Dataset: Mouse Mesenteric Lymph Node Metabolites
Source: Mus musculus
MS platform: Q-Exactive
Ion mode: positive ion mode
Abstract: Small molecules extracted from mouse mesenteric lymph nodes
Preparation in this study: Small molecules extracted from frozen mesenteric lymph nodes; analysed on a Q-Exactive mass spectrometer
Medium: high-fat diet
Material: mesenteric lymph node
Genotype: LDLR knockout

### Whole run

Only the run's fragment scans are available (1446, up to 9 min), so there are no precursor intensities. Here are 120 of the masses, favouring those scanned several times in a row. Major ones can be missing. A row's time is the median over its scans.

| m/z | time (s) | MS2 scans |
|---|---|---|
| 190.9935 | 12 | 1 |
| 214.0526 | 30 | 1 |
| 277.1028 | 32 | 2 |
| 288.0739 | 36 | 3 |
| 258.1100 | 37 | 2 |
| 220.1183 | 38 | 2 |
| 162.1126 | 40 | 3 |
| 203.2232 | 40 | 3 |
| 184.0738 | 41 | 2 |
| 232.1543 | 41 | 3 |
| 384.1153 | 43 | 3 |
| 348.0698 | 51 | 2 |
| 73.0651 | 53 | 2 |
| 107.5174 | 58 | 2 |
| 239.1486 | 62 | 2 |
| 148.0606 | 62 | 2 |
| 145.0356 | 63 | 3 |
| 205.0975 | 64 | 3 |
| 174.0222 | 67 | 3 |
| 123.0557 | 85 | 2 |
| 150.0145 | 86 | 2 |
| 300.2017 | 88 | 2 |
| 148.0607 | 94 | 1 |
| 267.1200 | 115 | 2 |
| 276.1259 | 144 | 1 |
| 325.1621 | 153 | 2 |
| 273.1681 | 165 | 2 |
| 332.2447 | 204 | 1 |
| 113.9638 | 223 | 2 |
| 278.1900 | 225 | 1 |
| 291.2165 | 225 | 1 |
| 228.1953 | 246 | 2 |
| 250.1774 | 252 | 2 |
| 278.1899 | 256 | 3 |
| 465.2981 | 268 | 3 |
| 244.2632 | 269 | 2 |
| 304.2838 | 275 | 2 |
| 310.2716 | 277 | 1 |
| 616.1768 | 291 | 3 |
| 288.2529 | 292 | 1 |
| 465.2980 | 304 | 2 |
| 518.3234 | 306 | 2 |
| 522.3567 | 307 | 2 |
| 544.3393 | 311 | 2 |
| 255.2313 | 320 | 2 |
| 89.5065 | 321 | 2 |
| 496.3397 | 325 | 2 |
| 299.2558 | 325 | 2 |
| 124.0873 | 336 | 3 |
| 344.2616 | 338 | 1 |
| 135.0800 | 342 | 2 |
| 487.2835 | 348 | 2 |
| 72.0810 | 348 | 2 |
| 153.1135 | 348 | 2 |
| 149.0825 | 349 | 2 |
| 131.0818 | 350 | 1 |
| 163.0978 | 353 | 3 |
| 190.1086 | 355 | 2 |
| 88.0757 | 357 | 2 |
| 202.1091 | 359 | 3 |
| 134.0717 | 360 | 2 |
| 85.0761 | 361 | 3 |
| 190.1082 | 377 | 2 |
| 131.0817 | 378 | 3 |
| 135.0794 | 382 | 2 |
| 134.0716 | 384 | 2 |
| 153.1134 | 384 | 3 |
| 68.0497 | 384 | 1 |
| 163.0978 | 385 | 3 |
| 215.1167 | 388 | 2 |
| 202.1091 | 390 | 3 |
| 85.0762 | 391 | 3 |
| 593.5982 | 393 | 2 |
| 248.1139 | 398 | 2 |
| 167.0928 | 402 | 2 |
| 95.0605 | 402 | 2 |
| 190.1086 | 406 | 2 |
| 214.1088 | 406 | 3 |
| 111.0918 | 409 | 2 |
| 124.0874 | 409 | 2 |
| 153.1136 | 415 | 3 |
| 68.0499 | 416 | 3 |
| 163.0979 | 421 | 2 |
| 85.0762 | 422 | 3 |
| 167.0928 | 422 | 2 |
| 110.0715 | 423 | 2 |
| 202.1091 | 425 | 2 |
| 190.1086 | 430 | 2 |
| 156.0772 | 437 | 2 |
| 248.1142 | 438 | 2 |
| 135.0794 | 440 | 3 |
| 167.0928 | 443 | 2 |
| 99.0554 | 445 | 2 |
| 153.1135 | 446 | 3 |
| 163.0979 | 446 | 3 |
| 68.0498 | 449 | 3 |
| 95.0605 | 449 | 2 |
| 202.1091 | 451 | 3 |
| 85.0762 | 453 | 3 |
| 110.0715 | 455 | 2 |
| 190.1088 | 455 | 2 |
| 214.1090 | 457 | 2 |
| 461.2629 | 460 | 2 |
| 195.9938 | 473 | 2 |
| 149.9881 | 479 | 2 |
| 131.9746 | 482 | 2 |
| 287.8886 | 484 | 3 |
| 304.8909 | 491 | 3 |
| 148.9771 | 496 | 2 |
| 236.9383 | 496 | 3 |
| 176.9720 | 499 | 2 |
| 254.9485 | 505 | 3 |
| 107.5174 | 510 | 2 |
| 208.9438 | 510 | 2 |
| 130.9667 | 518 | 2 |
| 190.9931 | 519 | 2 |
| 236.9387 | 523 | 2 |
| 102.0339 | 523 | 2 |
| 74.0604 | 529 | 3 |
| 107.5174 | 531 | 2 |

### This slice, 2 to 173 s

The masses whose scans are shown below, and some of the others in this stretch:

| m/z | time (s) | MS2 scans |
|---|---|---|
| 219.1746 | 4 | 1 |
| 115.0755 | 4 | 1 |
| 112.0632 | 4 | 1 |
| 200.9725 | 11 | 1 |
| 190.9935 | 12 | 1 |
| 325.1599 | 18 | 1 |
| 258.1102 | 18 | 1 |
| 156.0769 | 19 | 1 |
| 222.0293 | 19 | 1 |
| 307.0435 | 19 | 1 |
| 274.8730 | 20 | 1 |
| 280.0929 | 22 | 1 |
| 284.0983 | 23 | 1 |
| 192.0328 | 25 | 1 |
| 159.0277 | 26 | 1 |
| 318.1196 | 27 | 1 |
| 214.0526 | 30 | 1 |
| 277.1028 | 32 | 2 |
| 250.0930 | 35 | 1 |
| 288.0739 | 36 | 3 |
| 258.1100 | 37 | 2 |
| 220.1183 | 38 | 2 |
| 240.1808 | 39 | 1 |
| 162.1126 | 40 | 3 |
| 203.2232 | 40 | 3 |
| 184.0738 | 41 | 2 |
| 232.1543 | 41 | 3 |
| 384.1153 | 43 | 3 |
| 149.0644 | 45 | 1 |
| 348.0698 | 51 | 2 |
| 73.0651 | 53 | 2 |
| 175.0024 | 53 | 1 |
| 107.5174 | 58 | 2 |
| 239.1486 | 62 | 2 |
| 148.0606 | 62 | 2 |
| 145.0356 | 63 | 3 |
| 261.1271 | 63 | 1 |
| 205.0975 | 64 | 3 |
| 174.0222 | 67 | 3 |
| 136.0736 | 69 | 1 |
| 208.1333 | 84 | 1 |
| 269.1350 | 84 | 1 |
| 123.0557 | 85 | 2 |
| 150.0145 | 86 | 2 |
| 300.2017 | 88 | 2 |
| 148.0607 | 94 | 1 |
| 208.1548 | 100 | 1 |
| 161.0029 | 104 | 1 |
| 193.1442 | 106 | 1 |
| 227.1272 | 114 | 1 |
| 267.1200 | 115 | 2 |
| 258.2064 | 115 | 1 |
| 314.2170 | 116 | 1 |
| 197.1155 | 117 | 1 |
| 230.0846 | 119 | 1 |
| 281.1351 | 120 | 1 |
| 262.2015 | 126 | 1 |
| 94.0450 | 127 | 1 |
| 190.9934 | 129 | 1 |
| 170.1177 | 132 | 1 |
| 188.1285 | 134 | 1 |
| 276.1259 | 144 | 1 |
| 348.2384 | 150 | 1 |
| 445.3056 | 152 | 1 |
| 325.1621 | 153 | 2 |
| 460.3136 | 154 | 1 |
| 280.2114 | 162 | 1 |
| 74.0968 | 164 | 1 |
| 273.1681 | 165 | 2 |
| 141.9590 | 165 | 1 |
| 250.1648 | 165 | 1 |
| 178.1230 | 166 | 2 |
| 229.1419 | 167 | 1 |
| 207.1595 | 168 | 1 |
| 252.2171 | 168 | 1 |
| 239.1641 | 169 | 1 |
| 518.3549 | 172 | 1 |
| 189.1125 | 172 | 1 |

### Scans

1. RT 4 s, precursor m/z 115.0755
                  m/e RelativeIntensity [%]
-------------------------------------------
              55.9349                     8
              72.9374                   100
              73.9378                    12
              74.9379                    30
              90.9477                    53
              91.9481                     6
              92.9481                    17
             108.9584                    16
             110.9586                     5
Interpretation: Ion C6H11O2+, likely [M+H]+ of C6H10O2; structure open. Much of the strong signal is not assigned to this ion.

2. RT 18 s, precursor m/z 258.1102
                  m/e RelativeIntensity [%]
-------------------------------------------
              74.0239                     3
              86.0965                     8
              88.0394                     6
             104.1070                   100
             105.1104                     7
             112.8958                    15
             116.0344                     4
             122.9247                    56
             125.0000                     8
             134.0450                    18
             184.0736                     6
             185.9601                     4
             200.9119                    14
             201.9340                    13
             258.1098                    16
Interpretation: The ion is C8H21NO6P+.

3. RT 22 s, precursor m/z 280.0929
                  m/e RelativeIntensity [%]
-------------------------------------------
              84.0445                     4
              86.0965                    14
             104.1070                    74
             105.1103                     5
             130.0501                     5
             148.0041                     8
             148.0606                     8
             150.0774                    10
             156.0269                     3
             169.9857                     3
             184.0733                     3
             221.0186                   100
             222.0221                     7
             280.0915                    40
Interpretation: Glycero-3-phosphocholine, C[N+](C)(C)CCOP(=O)([O-])OCC(O)CO; C8H20NO6P, [M+Na]+. No standard was run. Class: Glycerophospholipids.
Possible structures for C8H20NO6P [M+Na]+ (probability):
  94% Glycero-3-phosphocholine, C[N+](C)(C)CCOP(=O)([O-])OCC(O)CO
  6% not listed
Assigned peaks:
  84.0445 C4H6NO+
  86.0965 C5H12N+
  104.1070 C5H14NO+ choline
  130.0501 C5H8NO3+
  221.0186 C5H11NaO6P+ from *CCOP(=O)([O-])OCC(O)CO
  280.0915 precursor

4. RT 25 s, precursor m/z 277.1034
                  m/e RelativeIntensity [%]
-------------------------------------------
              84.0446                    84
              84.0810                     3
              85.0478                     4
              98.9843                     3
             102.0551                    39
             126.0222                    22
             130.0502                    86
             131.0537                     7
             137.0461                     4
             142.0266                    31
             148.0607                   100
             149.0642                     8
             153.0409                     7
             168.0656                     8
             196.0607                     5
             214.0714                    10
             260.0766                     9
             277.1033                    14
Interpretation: C10H16N2O7, seen as [M+H]+. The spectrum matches .gamma.-Glutamyl-L-glutamic Acid, NC(CCC(=O)NC(CCC(=O)O)C(=O)O)C(=O)O (MSI level 2). Compound class: Organic acids and derivatives > Carboxylic acids and derivatives.
Assigned peaks:
  84.0446 C4H6NO+
  84.0810 C5H10N+
  102.0551 C4H8NO2+ from *CCC(N)C(=O)O
  130.0502 C5H8NO3+ from *C(=O)CCC(N)C(=O)O
  142.0266 C6H6O4+•
  148.0607 C5H10NO4+ from *NC(CCC(=O)O)C(=O)O
  168.0656 C8H10NO3+
  196.0607 C9H10NO4+
  214.0714 C9H12NO5+
  260.0766 C10H14NO7+
  277.1033 precursor

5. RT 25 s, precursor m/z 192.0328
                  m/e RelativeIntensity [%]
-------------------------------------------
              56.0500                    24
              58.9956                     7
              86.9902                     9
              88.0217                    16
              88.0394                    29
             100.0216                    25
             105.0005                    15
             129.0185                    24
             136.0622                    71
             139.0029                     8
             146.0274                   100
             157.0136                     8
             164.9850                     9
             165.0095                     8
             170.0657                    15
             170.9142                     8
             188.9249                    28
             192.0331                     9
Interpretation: Ion C6H10NO4S+, likely [M+H]+ of C6H9NO4S; structure open. Class: Carboxylic acids and derivatives.
Possible structures for C6H9NO4S [M+H]+ (probability):
  26% 2-methyl-1,3-thiazolidine-2,4-dicarboxylic acid, CC1(C(=O)O)NC(C(=O)O)CS1
  12% thiomorpholine-3,5-dicarboxylic acid, O=C(O)C1CSCC(C(=O)O)N1
  10% 2-(carboxymethyl)-1,3-thiazolidine-4-carboxylic acid, O=C(O)CC1NC(C(=O)O)CS1
  7% thiomorpholine-2,5-dicarboxylic acid, O=C(O)C1CSC(C(=O)O)CN1
  45% not listed
Assigned peaks:
  56.0500 C3H6N+
  58.9956 C2H3S+
  86.9902 C3H3OS+
  88.0217 C3H6NS+
  88.0394 C3H6NO2+
  100.0216 C4H6NS+
  105.0005 C3H5O2S+
  129.0185 C5H5O4+
  146.0274 C5H8NO2S+
  192.0331 precursor

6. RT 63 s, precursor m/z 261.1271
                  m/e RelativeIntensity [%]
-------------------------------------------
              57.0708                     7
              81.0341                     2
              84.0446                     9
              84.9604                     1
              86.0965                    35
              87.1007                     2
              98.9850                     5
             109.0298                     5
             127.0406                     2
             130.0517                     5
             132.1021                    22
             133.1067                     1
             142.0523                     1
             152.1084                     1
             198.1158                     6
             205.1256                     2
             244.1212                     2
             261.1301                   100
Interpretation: Tentative formulas, best first: C11H21N2O3S+ 0.52. The first would be C11H20N2O3S as [M+H]+. If C11H21N2O3S+: assigned ions: 205.1256 C10H21O2S+, 132.1021 C6H14NO2+, 86.0965 C5H12N+, 84.0446 C4H6NO+, 81.0341 C5H5O+, 57.0708 C4H9+. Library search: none.

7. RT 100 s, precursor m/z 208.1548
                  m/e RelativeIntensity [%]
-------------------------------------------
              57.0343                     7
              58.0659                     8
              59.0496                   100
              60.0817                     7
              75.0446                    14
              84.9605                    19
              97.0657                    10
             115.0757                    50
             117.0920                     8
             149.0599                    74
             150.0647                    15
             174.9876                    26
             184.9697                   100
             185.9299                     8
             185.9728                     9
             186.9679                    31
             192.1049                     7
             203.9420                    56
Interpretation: Best ion formula, uncertain: C9H22NO4+. The call may need more than this one scan. Much of the strong signal is not assigned to this ion.

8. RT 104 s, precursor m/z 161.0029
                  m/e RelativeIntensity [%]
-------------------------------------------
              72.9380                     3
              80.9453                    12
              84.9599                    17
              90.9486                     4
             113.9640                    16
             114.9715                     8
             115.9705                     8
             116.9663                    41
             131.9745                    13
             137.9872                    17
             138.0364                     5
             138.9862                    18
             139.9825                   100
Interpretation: Likely inorganic or metal-containing ion.

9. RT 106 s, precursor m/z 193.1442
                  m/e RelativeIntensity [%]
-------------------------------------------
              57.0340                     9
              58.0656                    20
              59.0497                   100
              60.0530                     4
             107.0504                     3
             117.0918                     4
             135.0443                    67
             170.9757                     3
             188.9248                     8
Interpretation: Ion C9H21O4+, likely [M+H]+ of C9H20O4; structure open. Class: Organooxygen compounds.
Possible structures for C9H20O4 [M+H]+ (probability):
  34% 2-[2-(2-hydroxypropoxy)propoxy]propan-1-ol, CC(O)COC(C)COC(C)CO
  28% 3-[3-(3-hydroxypropoxy)propoxy]propan-1-ol, OCCCOCCCOCCCO
  5% 1-[2-(2-hydroxypropoxy)propoxy]propan-2-ol, CC(O)COCC(C)OCC(C)O
  33% not listed
Assigned peaks:
  57.0340 C3H5O+
  59.0497 C3H7O+
  117.0918 C6H13O2+

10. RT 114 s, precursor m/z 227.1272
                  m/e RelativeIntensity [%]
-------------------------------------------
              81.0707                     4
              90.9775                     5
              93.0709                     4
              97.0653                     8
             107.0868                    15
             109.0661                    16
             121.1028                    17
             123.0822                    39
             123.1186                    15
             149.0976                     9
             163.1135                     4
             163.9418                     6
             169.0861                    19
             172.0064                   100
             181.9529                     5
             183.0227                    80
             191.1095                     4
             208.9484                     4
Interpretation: Best ion formula, uncertain: C12H19O4+. The call may need more than this one scan. Much of the strong signal is not assigned to this ion.

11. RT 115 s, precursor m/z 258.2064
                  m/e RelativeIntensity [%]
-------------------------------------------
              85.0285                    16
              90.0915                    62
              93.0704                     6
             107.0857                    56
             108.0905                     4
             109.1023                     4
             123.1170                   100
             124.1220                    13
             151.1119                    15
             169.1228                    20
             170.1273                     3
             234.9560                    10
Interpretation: The ion is C14H28NO3+.
Assigned peaks:
  85.0285 C4H5O2+
  90.0915 C4H12NO+
  93.0704 C7H9+
  107.0857 C8H11+
  109.1023 C8H13+
  123.1170 C9H15+
  169.1228 C10H17O2+

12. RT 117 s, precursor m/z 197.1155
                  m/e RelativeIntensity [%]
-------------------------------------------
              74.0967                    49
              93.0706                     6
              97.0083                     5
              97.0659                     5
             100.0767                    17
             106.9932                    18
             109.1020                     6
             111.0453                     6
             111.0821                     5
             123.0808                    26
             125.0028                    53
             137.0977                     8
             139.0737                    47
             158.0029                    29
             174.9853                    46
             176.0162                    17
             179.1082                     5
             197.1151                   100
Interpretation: Best ion formula, uncertain: C9H18NaO3+. The call may need more than this one scan. Much of the strong signal is not assigned to this ion.

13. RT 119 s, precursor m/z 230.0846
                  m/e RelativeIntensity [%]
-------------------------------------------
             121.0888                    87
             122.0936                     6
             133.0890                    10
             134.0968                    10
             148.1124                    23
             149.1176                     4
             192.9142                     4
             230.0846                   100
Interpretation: Ion C10H16NO3S+, likely [M+H]+ of C10H15NO3S; structure open.
Possible structures for C10H15NO3S [M+H]+ (probability):
  10% Cc1cccc(C)c1NCCS(=O)(=O)O (in silico)
  6% Cc1ccc(N(C)CCS(=O)(=O)O)cc1 (in silico)
  3% Cc1cccc(NCCS(=O)(=O)O)c1C (in silico)
  81% not listed
Assigned peaks:
  121.0888 C8H11N+•
  133.0890 C9H11N+•
  134.0968 C9H12N+
  148.1124 C10H14N+
  230.0846 precursor

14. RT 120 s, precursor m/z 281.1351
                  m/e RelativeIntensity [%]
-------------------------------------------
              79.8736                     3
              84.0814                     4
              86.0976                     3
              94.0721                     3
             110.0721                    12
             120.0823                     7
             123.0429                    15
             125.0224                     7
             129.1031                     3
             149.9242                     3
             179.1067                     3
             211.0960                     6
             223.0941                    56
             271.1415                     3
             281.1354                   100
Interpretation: Fragments with one fitting formula: 129.1031 C6H13N2O+, 86.0976 C5H12N+, 84.0814 C5H10N+. No confident formula. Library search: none.

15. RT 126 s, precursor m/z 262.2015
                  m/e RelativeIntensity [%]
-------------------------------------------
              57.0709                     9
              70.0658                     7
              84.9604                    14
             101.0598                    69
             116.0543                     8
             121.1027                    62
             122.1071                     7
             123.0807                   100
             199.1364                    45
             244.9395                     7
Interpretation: Fragments with one fitting formula: 70.0658 C4H8N+, 57.0709 C4H9+. No confident formula. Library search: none.

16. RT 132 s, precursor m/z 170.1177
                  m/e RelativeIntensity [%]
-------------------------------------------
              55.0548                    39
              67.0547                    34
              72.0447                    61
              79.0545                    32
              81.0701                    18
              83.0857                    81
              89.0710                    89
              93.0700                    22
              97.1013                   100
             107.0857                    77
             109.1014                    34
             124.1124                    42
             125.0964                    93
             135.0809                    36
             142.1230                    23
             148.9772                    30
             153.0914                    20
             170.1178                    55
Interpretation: The ion is C9H16NO2+.
Assigned peaks:
  55.0548 C4H7+
  67.0547 C5H7+
  72.0447 C3H6NO+
  79.0545 C6H7+
  81.0701 C6H9+
  83.0857 C6H11+
  93.0700 C7H9+
  97.1013 C7H13+
  107.0857 C8H11+
  109.1014 C8H13+
  124.1124 C8H14N+
  125.0964 C8H13O+
  135.0809 C9H11O+
  142.1230 C8H16NO+
  153.0914 C9H13O2+
  170.1178 precursor

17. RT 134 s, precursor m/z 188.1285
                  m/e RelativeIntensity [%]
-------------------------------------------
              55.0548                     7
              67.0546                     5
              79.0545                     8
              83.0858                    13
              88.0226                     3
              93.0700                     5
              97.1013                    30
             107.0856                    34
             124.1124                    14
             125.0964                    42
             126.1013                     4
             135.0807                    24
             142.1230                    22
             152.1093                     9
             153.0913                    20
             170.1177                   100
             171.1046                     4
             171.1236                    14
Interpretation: [M+H]+ of C9H17NO3; best candidate, uncertain: 9-amino-9-oxononanoic acid, NC(=O)CCCCCCCC(=O)O. Class: Fatty Acyls.
Possible structures for C9H17NO3 [M+H]+ (probability):
  52% 9-amino-9-oxononanoic acid, NC(=O)CCCCCCCC(=O)O
  7% 8-amino-7-oxononanoic acid, CC(N)C(=O)CCCCCC(=O)O
  5% 8-amino-2-methyl-8-oxooctanoic acid, CC(CCCCCC(N)=O)C(=O)O
  36% not listed
Assigned peaks:
  55.0548 C4H7+
  67.0546 C5H7+
  79.0545 C6H7+
  83.0858 C6H11+
  93.0700 C7H9+
  97.1013 C7H13+
  107.0856 C8H11+
  124.1124 C8H14N+
  125.0964 C8H13O+
  135.0807 C9H11O+
  142.1230 C8H16NO+
  153.0913 C9H13O2+
  170.1177 C9H16NO2+

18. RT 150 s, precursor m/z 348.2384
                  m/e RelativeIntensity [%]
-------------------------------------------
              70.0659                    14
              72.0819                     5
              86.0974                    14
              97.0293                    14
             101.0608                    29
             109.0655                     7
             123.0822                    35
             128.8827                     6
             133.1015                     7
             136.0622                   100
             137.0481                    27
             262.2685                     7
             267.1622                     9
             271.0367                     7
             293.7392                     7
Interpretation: Fragments with one fitting formula: 133.1015 C10H13+, 109.0655 C7H9O+, 101.0608 C5H9O2+, 97.0293 C5H5O2+, 86.0974 C5H12N+, 72.0819 C4H10N+, 70.0659 C4H8N+. No confident formula. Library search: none.

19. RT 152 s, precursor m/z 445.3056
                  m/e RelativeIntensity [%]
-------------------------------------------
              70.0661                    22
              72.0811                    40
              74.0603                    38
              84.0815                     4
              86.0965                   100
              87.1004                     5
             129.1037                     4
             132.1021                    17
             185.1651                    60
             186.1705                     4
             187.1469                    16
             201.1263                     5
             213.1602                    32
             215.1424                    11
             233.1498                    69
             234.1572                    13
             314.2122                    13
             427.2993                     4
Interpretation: Ion C21H41N4O6+, likely [M+H]+ of C21H40N4O6; structure open.
Assigned peaks:
  70.0661 C4H8N+
  72.0811 C4H10N+
  74.0603 C3H8NO+
  86.0965 C5H12N+
  132.1021 C6H14NO2+
  185.1651 C10H21N2O+
  187.1469 C14H19+
  213.1602 C11H21N2O2+
  215.1424 C15H19O+
  233.1498 C10H21N2O4+
  314.2122 C20H28NO2+

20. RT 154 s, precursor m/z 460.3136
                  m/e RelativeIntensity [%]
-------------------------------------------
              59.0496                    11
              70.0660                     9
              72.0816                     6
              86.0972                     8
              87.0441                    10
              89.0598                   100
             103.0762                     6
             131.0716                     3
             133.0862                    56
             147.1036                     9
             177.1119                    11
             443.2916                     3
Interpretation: Ion C20H46NO10+, likely [M+NH4]+ of C20H42O10; structure open. Class: Organooxygen compounds.
Possible structures for C20H42O10 [M+NH4]+ (probability):
  9% CC(O)COC(C)COCCOCCOCCOCCOCCOCCOCCO (in silico)
  6% CC(CO)OCC(C)OCCOCCOCCOCCOCCOCCOCCO (in silico)
  85% not listed
Assigned peaks:
  59.0496 C3H7O+
  87.0441 C4H7O2+
  89.0598 C4H9O2+
  103.0762 C5H11O2+
  133.0862 C6H13O3+
  177.1119 C8H17O4+

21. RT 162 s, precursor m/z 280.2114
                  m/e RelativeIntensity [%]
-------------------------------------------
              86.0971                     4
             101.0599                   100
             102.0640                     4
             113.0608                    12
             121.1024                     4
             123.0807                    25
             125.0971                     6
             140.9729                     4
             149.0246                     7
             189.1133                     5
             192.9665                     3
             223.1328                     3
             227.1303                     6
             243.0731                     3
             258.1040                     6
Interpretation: Ion C13H30NO5+, likely [M+NH4]+ of C13H26O5; structure open.
Assigned peaks:
  101.0599 C5H9O2+
  113.0608 C6H9O2+
  121.1024 C9H13+
  123.0807 C8H11O+
  125.0971 C8H13O+

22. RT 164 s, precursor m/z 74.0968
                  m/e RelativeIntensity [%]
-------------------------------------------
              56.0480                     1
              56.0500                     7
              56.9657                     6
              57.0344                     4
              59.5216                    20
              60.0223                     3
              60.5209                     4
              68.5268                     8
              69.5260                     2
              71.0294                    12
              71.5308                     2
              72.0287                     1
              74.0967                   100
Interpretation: Best ion formula, uncertain: C4H12N+. This scan alone may not settle the call.

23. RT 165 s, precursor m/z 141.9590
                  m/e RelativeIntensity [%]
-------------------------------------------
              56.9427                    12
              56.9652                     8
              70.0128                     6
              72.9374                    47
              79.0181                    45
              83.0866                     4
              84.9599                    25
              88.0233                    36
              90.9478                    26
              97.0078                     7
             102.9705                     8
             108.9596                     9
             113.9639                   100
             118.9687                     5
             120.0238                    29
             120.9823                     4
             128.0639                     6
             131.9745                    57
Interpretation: Likely inorganic or metal-containing ion.

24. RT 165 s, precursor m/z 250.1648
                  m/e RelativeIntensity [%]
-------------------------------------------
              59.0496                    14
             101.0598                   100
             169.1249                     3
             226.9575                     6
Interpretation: Best ion formula, uncertain: C11H24NO5+.
Assigned peaks:
  59.0496 C3H7O+
  101.0598 C5H9O2+

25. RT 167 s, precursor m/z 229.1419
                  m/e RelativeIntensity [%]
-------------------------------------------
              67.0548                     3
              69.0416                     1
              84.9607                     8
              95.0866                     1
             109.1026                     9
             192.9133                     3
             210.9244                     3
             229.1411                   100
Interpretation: No confident formula. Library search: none.

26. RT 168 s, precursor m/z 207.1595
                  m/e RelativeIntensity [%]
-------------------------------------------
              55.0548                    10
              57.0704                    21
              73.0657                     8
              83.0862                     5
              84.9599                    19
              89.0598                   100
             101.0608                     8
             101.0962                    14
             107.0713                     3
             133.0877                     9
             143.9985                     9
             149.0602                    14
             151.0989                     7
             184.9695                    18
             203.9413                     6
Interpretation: [M+H]+ of C10H22O4, probably Triethylene glycol monobutyl ether, CCCCOCCOCCOCCO. Class: Organooxygen compounds.
Possible structures for C10H22O4 [M+H]+ (probability):
  85% Triethylene glycol monobutyl ether, CCCCOCCOCCOCCO
  15% not listed
Assigned peaks:
  55.0548 C4H7+
  57.0704 C4H9+ from *CCCC
  73.0657 C4H9O+ from *OCCCC
  83.0862 C6H11+
  89.0598 C4H9O2+ from *CCOCCO
  101.0608 C5H9O2+
  101.0962 C6H13O+ from *CCOCCCC

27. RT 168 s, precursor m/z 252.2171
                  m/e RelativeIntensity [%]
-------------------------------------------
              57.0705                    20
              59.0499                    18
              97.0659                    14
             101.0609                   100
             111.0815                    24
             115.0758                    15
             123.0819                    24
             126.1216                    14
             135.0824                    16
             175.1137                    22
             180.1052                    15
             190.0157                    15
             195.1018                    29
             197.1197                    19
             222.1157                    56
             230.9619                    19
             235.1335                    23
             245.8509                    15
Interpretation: No confident formula. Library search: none.

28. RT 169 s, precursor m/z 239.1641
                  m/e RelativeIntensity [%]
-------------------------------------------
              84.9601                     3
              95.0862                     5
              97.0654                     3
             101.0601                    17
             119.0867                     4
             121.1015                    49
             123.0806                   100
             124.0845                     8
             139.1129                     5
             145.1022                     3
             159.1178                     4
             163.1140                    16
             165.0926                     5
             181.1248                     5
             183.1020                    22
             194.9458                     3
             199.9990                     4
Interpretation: Ion C14H23O3+, likely [M+H]+ of C14H22O3; structure open.
Assigned peaks:
  95.0862 C7H11+
  101.0601 C5H9O2+
  119.0867 C9H11+
  121.1015 C9H13+
  123.0806 C8H11O+
  139.1129 C9H15O+
  159.1178 C12H15+
  183.1020 C10H15O3+

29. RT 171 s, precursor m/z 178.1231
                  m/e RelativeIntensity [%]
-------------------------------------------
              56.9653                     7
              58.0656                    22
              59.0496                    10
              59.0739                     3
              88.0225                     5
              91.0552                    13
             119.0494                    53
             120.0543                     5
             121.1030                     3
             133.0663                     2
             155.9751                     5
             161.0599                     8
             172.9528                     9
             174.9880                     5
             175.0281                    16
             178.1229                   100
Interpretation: Ion C11H16NO+, likely [M+H]+ of C11H15NO; structure open. This scan alone may not settle the call.
Assigned peaks:
  58.0656 C3H8N+
  59.0496 C3H7O+
  91.0552 C7H7+
  119.0494 C8H7O+
  178.1229 precursor

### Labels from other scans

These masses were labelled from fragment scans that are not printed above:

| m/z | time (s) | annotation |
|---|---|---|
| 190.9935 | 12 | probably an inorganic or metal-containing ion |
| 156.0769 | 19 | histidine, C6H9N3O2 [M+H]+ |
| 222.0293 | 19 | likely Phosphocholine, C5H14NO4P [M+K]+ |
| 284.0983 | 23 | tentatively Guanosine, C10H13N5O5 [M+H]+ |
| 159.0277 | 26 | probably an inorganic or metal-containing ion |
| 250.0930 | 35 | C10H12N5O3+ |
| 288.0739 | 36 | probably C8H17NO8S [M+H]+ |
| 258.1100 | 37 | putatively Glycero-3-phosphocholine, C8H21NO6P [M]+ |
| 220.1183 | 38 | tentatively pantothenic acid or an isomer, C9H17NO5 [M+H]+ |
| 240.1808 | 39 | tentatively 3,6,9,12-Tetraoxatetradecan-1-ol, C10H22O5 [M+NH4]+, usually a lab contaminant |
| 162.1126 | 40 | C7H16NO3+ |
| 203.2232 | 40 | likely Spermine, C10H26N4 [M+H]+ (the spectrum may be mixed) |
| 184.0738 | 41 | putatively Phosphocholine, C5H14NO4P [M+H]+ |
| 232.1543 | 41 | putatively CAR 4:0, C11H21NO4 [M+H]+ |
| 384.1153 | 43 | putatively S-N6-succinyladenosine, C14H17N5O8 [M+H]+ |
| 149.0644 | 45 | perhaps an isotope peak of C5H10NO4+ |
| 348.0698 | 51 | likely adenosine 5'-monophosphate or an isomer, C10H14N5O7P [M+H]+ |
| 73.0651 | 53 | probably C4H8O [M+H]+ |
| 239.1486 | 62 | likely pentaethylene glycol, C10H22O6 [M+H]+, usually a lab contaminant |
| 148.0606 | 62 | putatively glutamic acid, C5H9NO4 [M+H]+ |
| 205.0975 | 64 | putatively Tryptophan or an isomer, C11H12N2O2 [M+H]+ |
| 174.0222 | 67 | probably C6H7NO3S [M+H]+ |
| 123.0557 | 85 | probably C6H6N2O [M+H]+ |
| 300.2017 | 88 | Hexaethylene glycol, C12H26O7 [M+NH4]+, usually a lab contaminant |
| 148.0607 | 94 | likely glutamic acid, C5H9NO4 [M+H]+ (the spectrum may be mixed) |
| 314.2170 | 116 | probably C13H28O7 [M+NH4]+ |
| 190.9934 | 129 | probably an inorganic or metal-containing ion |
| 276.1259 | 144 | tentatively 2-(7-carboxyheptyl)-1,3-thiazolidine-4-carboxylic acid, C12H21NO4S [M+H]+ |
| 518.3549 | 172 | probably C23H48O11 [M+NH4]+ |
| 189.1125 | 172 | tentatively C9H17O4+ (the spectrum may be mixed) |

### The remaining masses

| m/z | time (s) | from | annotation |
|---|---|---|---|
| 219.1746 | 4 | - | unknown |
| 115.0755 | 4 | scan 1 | probably C6H10O2 [M+H]+ (the spectrum may be mixed) |
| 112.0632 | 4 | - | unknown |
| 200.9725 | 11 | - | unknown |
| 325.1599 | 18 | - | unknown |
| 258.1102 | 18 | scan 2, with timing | probably [M+H]+ of the molecule that gives 280.0929 (Glycero-3-phosphocholine) |
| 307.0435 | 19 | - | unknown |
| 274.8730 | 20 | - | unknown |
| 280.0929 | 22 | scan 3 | Glycero-3-phosphocholine, C8H20NO6P [M+Na]+ |
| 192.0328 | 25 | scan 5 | probably C6H9NO4S [M+H]+ |
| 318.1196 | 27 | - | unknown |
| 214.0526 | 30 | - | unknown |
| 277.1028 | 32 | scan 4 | putatively .gamma.-Glutamyl-L-glutamic Acid, C10H16N2O7 [M+H]+ |
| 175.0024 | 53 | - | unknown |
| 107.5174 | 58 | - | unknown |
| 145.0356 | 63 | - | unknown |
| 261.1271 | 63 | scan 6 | unknown |
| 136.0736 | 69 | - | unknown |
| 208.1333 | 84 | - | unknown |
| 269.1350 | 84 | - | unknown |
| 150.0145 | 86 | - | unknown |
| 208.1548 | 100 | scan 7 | tentatively C9H22NO4+ (the spectrum may be mixed) |
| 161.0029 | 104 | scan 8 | probably an inorganic or metal-containing ion |
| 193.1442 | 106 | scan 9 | probably C9H20O4 [M+H]+ |
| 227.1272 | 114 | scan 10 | tentatively C12H19O4+ (the spectrum may be mixed) |
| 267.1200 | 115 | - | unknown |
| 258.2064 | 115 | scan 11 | C14H28NO3+ |
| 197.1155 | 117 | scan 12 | tentatively C9H18NaO3+ (the spectrum may be mixed) |
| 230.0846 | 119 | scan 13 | probably C10H15NO3S [M+H]+ |
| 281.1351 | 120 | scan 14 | unknown |
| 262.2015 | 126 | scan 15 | unknown |
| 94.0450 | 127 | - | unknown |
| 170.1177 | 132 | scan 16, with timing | probably [M+H-H2O]+ of the molecule that gives 188.1285 (tentatively 9-amino-9-oxononanoic acid) |
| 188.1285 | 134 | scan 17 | tentatively 9-amino-9-oxononanoic acid, C9H17NO3 [M+H]+ |
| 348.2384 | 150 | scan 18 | unknown |
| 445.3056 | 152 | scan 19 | probably C21H40N4O6 [M+H]+ |
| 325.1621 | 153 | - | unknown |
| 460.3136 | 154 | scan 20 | probably C20H42O10 [M+NH4]+, in a PEG-type series, so probably a contaminant |
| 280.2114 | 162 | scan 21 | probably C13H26O5 [M+NH4]+ |
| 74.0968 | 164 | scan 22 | tentatively C4H12N+ |
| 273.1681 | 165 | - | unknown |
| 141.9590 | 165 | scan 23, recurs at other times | probably an inorganic or metal-containing ion (perhaps background, or a peak's tail) |
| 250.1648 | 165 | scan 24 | tentatively C11H24NO5+ |
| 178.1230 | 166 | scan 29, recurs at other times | probably C11H15NO [M+H]+ (perhaps background, or a peak's tail) |
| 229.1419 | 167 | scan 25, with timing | probably [M+Na]+ of the molecule that gives 207.1595 (likely Triethylene glycol monobutyl ether), usually a lab contaminant |
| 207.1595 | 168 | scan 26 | likely Triethylene glycol monobutyl ether, C10H22O4 [M+H]+, usually a lab contaminant |
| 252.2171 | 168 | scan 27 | unknown |
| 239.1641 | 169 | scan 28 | probably C14H22O3 [M+H]+ |

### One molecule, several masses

- At 22 s, 2 masses probably come from one molecule, Glycero-3-phosphocholine (C8H20NO6P): 280.0929 [M+Na]+ and 258.1102 [M+H]+.
- At 134 s, 2 masses probably come from one molecule, tentatively 9-amino-9-oxononanoic acid (C9H17NO3): 188.1285 [M+H]+ and 170.1177 [M+H-H2O]+.
- At 168 s, 2 masses probably come from one molecule, likely Triethylene glycol monobutyl ether (C10H22O4), usually a lab contaminant: 207.1595 [M+H]+ and 229.1419 [M+Na]+.